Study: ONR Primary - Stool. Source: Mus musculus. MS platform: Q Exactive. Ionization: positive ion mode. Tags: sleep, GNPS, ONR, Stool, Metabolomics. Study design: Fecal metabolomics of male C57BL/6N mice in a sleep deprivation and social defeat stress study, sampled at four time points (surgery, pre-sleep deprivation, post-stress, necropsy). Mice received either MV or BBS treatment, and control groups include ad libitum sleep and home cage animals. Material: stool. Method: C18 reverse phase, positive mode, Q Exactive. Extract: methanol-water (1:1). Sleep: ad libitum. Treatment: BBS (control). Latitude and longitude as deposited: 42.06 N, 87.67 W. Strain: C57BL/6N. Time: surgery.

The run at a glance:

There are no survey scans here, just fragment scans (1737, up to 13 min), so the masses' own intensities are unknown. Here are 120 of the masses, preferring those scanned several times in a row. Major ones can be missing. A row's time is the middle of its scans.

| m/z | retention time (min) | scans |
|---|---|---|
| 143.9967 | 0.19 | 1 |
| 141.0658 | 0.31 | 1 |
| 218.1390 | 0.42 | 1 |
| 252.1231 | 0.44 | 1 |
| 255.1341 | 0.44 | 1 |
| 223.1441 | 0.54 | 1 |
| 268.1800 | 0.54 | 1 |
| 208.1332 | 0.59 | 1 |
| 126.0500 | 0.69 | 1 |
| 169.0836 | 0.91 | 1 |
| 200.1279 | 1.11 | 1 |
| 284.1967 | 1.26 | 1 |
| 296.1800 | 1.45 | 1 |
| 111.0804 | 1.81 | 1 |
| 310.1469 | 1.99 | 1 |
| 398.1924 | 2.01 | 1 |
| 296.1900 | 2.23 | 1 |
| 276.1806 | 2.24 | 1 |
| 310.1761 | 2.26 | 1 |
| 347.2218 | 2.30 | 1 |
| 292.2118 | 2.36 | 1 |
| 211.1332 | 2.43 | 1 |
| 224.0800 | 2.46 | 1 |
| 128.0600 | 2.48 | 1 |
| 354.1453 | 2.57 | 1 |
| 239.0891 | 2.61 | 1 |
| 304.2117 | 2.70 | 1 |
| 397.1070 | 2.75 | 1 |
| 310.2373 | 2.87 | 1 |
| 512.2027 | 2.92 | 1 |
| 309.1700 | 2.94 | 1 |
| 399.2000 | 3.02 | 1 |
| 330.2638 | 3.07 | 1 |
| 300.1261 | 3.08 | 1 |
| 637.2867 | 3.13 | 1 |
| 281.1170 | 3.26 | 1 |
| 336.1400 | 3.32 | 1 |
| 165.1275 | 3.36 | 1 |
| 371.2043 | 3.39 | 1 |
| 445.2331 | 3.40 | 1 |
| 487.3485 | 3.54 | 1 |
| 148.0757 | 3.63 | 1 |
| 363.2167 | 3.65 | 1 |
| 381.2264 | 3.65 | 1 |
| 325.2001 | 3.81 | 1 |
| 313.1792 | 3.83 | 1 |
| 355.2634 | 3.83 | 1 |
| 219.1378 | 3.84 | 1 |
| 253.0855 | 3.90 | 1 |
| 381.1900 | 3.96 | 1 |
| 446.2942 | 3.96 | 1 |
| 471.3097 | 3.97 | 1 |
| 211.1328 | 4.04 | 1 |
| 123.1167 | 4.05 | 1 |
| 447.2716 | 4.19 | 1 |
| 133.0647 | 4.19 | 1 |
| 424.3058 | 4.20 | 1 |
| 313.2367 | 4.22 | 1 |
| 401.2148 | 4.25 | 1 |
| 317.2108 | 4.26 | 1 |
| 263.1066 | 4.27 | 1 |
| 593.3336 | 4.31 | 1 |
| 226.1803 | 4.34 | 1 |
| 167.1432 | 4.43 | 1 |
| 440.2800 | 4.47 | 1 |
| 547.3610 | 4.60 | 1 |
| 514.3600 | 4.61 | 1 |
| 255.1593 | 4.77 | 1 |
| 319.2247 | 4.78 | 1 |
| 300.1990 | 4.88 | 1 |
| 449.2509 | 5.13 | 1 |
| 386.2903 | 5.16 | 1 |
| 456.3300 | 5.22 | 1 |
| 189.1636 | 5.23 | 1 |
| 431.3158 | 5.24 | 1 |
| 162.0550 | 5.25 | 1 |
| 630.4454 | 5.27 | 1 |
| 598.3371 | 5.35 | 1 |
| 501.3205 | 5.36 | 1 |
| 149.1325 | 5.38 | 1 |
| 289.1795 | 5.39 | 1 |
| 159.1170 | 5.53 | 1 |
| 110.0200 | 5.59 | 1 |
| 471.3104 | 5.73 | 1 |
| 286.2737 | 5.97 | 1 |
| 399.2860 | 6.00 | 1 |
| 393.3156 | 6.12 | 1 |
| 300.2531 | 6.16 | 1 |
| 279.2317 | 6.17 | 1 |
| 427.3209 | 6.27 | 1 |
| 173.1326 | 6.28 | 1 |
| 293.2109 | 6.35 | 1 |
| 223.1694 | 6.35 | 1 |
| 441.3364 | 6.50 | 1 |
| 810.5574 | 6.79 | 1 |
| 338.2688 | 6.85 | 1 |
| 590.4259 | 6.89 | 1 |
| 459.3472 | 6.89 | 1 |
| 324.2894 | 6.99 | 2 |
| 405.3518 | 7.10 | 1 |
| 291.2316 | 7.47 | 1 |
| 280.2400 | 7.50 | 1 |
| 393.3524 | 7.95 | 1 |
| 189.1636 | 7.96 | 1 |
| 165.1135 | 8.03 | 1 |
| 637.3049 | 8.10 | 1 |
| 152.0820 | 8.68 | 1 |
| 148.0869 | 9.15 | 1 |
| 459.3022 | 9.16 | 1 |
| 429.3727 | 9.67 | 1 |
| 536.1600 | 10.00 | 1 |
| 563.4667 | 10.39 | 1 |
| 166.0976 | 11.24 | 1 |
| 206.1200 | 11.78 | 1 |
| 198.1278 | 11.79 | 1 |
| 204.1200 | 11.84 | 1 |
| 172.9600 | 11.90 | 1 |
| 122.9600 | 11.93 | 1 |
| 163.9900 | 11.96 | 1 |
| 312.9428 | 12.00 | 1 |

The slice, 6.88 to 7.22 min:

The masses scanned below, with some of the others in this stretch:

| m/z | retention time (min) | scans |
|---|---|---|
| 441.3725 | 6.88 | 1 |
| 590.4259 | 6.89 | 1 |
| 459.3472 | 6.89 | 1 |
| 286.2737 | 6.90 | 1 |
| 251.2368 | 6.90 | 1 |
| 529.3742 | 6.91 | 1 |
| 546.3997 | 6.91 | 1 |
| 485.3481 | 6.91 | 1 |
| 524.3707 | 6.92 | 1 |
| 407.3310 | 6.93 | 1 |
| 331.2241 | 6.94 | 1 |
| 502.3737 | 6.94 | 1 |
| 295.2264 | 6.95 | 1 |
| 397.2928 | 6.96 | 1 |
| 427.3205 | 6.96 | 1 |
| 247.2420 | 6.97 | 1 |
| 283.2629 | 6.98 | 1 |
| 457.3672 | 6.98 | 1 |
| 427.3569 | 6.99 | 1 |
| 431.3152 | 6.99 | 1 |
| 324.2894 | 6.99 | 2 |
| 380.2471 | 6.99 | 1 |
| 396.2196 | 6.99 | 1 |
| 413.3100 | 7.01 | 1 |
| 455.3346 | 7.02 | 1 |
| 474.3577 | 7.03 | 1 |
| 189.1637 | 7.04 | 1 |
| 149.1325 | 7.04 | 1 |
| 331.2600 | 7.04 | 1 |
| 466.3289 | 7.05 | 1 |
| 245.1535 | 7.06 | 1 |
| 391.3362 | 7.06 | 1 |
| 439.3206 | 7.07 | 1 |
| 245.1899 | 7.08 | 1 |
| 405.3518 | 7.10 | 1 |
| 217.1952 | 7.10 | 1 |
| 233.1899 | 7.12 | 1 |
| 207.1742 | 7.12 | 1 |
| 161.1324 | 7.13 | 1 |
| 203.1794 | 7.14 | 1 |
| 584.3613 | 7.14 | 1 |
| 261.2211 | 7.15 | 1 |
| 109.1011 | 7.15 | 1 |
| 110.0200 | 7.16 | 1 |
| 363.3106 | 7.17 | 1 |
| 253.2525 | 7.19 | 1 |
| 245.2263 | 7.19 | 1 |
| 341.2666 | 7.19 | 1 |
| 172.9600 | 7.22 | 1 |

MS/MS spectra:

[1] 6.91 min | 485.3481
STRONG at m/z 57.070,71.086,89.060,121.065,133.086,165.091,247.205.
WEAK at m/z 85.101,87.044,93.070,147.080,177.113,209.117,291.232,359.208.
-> Tentatively CCCCCCCCCc1ccc(OCCOCCOCCOCCOCCOCCO)cc1 or a related isomer (C27H48O7, [M+H]+). Likely class: Phenol ethers.
Possible structures for C27H48O7 [M+H]+ (probability):
- CCCCCCCCCc1ccc(OCCOCCOCCOCCOCCOCCO)cc1: 32%
- CCCCCCC(C)(C)c1ccc(OCCOCCOCCOCCOCCOCCO)cc1: 12%
- CCC(C)CCC(CC)c1ccc(OCCOCCOCCOCCOCCOCCO)cc1: 4%
- something else: 52%

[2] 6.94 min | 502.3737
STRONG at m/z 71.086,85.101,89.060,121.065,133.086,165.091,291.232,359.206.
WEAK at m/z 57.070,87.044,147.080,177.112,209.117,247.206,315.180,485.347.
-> Appears at about the same time as scan 1, and the two masses fit one molecule, C27H48O7, as [M+H]+ there and [M+NH4]+ here. So this ion is probably C27H52NO7+.

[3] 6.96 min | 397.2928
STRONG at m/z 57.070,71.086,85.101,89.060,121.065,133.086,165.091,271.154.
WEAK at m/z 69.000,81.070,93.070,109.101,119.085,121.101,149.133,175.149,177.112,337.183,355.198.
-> Peaks explained: 271.154 C14H23O5+, 165.091 C10H13O2+, 121.065 C8H9O+, 71.086 C5H11+. C23H41O5+; most likely C23H40O5 as [M+H]+. No structure assigned.
Possible structures for C23H40O5 [M+H]+ (probability):
- CCCCCCC(C)(C)c1ccc(OCCOCCOCCOCCO)cc1: 17%
- nonoxynol 4, CCCCCCCCCc1ccc(OCCOCCOCCOCCO)cc1: 15%
- something else: 68%

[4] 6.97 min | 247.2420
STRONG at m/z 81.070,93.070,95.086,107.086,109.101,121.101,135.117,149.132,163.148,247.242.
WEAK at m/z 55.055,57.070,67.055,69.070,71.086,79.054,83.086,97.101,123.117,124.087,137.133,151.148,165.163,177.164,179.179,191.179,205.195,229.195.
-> Peaks explained: 135.117 C10H15+, 121.101 C9H13+. Composition C18H31+; not identified further.

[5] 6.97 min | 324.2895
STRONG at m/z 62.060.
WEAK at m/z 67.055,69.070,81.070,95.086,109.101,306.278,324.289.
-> Assigned ions: 95.086 C7H11+, 81.070 C6H9+, 62.060 C2H8NO+. Lipid NAE 18:2 (C20H37NO2, [M+H]+); chains and positions are not fixed.

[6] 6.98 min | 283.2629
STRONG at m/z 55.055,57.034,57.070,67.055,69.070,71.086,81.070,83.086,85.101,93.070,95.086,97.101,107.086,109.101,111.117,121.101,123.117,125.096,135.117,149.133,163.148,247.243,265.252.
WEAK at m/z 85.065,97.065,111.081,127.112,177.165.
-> Assigned ions: 81.070 C6H9+, 69.070 C5H9+. C18H35O2+; most likely C18H34O2 as [M+H]+. No structure assigned.

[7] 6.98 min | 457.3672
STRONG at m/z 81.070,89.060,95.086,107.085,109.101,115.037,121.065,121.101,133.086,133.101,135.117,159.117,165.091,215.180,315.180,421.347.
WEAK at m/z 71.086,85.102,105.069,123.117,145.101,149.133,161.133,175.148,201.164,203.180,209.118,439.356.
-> C30H49O3+; most likely C30H48O3 as [M+H]+. No structure assigned. Likely class: Prenol lipids.

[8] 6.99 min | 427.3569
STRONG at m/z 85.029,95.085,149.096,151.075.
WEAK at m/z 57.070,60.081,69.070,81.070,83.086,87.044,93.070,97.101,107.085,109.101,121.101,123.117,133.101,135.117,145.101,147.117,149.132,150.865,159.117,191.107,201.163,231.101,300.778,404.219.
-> Assigned ions: 151.075 C9H11O2+, 149.096 C10H13O+, 109.101 C8H13+, 95.085 C7H11+, 85.029 C4H5O2+, 81.070 C6H9+. Composition C29H47O2+; not identified further.
Possible structures for C29H46O2 [M+H]+ (probability):
- C=C(C)C1CCC2(C=O)CCC3(C)C(CCC4C5(C)CCC(O)C(C)C5CCC43C)C12: 14%
- CC1(C)CCC23CCC4(C)C(CCC5C6(C)CCC(=O)C(C)(C)C6CCC54C)C2C1O3: 6%
- CC1(C)CCC2(O)CCC3(C)C(=CCC4C5(C)CCC(=O)C(C)(C)C5CCC43C)C2C1: 5%
- something else: 75%

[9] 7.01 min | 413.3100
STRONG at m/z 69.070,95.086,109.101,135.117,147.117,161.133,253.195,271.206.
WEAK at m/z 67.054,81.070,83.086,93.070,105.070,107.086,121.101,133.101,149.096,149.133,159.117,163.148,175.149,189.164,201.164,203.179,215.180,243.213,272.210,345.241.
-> By mass alone: 161.133 C12H17+, 147.117 C11H15+, 135.117 C10H15+, 109.101 C8H13+, 95.086 C7H11+. No formula scored well. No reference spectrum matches.

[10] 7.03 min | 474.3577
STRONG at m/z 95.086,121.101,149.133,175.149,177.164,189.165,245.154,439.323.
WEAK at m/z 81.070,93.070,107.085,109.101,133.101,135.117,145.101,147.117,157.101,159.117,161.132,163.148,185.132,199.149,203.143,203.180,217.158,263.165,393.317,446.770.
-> C29H48NO4+; most likely C29H44O4 as [M+NH4]+. No structure assigned.
Possible structures for C29H44O4 [M+NH4]+ (probability):
- CC(C)=CCCC1=C2C(CC3(C)C2CC(O)C2C4(C)CCC(O)C(C)C4CCC23C)OC1=O: 18%
- CC12CCC(C(=O)O)CC1C1=CC(=O)C3C4(C)CCC(O)C(C)(C)C4CCC3(C)C1(C)CC2: 5%
- something else: 77%

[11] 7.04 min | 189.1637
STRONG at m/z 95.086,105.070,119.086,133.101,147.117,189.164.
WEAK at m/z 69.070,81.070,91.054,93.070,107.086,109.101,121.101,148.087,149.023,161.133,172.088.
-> Assigned product ions: 133.101 C10H13+, 119.086 C9H11+. Composition C14H21+; not identified further.
Possible structures for C14H22O [M+H-H2O]+ (probability):
- C=C(C)C1CCC2(C)CCC(O)C=C2C1: 7%
- CC1(O)CCC2C=CCC3C(C21)C3(C)C (in silico): 3%
- CC1=CC2(C=CC(C)O2)C(C(C)C)CC1: 3%
- something else: 87%

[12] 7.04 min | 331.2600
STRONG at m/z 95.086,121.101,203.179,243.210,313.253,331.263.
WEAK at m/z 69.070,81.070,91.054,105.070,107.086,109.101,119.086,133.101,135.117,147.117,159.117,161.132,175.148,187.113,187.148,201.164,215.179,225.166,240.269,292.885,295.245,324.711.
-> By mass alone: 121.101 C9H13+, 109.101 C8H13+, 107.086 C8H11+, 95.086 C7H11+, 91.054 C7H7+. Possible markers: 91.054 (benzyl or tropylium). No formula scored well. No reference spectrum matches.

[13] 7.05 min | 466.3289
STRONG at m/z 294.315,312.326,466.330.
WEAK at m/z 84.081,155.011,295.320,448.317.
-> C23H49NO6P+; most likely C23H48NO6P as [M+H]+. No structure assigned. Likely class: Glycerophospholipids.

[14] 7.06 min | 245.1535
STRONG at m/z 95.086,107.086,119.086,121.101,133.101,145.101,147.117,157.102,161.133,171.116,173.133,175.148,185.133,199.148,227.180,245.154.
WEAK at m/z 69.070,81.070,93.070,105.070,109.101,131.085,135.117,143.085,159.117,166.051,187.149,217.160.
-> Composition C16H21O2+; not identified further.

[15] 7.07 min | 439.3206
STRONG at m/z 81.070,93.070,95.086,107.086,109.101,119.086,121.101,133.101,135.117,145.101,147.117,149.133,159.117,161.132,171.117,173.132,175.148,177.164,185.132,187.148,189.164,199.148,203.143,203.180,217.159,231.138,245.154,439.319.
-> Elutes with scan 10, and the two masses fit one molecule, C29H44O4, as [M+NH4]+ there and [M+H-H2O]+ here. That would make the ion C29H43O3+.

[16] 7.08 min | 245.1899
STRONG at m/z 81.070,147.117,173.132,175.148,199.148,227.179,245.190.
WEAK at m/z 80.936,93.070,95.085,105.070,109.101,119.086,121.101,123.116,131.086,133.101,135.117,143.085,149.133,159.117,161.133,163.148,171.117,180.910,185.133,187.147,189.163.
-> Composition C17H25O+; not identified further.

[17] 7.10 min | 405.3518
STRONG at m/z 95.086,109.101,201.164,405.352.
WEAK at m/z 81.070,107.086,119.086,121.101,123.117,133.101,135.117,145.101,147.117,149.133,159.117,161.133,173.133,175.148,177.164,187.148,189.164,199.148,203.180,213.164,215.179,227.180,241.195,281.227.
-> Composition C30H45+; not identified further.

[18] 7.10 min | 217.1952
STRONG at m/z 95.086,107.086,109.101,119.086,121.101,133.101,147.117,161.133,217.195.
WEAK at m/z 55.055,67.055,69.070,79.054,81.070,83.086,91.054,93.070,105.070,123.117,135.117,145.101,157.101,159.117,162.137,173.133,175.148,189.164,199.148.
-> Fragments: 161.133 C12H17+, 109.101 C8H13+, 95.086 C7H11+. Composition C16H25+; not identified further.

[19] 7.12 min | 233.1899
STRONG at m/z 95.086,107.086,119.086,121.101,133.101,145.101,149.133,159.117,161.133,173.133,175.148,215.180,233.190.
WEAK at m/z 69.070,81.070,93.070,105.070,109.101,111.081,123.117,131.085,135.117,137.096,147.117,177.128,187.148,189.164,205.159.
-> Assigned product ions: 215.180 C16H23+, 175.148 C13H19+. Composition C16H25O+; not identified further.

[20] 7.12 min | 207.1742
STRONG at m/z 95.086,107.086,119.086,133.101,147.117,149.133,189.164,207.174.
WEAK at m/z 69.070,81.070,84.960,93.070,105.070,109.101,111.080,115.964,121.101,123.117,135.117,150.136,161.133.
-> Composition C14H23O+; not identified further.
Possible structures for C14H22O [M+H]+ (probability):
- alpha-Irone, CC(=O)C=CC1C(C)=CCC(C)C1(C)C: 10%
- something else: 90%

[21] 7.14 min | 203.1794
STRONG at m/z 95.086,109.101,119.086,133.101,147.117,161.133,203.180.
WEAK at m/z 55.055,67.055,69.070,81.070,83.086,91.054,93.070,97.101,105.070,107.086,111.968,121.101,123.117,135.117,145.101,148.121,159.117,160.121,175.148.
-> Peaks explained: 161.133 C12H17+, 147.117 C11H15+, 133.101 C10H13+, 119.086 C9H11+, 109.101 C8H13+, 95.086 C7H11+. Composition C15H23+; not identified further.

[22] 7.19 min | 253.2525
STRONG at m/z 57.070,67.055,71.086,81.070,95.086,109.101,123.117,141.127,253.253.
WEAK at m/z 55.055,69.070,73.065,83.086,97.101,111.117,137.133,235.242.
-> Assigned product ions: 71.086 C5H11+, 57.070 C4H9+. Composition C17H33O+; not identified further. Likely class: Fatty Acyls.

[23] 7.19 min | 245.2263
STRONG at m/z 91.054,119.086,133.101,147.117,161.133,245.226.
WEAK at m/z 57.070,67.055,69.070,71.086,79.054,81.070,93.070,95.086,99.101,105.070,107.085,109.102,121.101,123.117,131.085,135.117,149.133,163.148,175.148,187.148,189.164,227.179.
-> Composition C18H29+; not identified further.

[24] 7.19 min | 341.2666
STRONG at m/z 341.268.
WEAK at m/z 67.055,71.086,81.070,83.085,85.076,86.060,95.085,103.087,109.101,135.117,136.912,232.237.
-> Composition C18H38NaO4+; not identified further. Another ion of the same compound would help confirm this.

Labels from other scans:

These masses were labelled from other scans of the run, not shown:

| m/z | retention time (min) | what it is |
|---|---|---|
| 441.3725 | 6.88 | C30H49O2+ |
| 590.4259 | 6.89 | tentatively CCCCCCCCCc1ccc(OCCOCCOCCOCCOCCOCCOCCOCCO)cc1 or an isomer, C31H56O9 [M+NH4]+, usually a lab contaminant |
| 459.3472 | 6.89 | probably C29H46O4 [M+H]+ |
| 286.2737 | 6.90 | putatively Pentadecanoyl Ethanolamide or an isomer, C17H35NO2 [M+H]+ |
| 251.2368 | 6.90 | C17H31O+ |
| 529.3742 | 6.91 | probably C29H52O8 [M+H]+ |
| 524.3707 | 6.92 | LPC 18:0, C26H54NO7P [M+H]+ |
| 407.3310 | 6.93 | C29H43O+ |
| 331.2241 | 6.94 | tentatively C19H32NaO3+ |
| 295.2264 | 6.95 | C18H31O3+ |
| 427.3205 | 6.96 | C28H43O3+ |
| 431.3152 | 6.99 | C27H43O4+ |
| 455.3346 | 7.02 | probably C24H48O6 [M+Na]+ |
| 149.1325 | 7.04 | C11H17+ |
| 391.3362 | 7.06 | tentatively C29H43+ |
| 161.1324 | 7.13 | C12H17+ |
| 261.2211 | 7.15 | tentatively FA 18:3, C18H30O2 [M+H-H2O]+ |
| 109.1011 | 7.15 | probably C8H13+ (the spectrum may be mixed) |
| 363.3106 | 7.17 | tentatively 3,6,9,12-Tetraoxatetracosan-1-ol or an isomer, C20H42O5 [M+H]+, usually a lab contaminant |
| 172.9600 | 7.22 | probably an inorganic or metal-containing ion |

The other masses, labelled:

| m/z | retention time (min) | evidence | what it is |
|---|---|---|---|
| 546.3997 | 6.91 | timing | probably [M+NH4]+ of the molecule that gives 529.3742 (C29H52O8) |
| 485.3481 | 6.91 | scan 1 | tentatively CCCCCCCCCc1ccc(OCCOCCOCCOCCOCCOCCO)cc1 or an isomer, C27H48O7 [M+H]+, usually a lab contaminant |
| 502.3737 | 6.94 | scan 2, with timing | probably [M+NH4]+ of the molecule that gives 485.3481 (tentatively CCCCCCCCCc1ccc(OCCOCCOCCOCCOCCOCCO)cc1 or an isomer), usually a lab contaminant |
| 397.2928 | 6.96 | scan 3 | probably C23H40O5 [M+H]+ |
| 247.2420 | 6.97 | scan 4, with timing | probably [M+H-2H2O]+ of the molecule that gives 283.2629 (C18H34O2) |
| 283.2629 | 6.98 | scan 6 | probably C18H34O2 [M+H]+ |
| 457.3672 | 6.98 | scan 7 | probably C30H48O3 [M+H]+ |
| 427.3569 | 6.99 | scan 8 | C29H47O2+ |
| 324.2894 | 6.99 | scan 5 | NAE 18:2, C20H37NO2 [M+H]+ |
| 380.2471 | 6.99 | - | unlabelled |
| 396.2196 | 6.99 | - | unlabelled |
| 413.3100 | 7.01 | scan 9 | unlabelled |
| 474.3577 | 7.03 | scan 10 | probably C29H44O4 [M+NH4]+ |
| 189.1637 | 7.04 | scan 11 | C14H21+ |
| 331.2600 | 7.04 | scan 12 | unlabelled |
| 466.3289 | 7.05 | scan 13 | probably C23H48NO6P [M+H]+ |
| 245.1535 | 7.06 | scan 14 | C16H21O2+ |
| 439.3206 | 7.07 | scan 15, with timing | probably [M+H-H2O]+ of the molecule that gives 474.3577 (C29H44O4) |
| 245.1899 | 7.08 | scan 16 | C17H25O+ |
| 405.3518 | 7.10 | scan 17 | C30H45+ |
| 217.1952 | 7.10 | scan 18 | C16H25+ |
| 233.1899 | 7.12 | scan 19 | C16H25O+ |
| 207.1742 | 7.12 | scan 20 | C14H23O+ |
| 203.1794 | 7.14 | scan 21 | C15H23+ |
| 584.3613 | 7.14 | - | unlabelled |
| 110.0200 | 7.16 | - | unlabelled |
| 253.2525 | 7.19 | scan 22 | C17H33O+ |
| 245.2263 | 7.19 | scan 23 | C18H29+ |
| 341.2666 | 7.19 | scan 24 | probably C18H38NaO4+ |

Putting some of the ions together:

- At 6.91 min, 2 masses probably come from one molecule, C29H52O8: 529.3742 [M+H]+ and 546.3997 [M+NH4]+.
- At 6.91 min, 2 masses probably come from one molecule, tentatively CCCCCCCCCc1ccc(OCCOCCOCCOCCOCCOCCO)cc1 or an isomer (C27H48O7), usually a lab contaminant: 485.3481 [M+H]+ and 502.3737 [M+NH4]+.
- At 6.98 min, 2 masses probably come from one molecule, C18H34O2: 283.2629 [M+H]+ and 247.2420 [M+H-2H2O]+.
- At 7.03 min, 2 masses probably come from one molecule, C29H44O4: 474.3577 [M+NH4]+ and 439.3206 [M+H-H2O]+.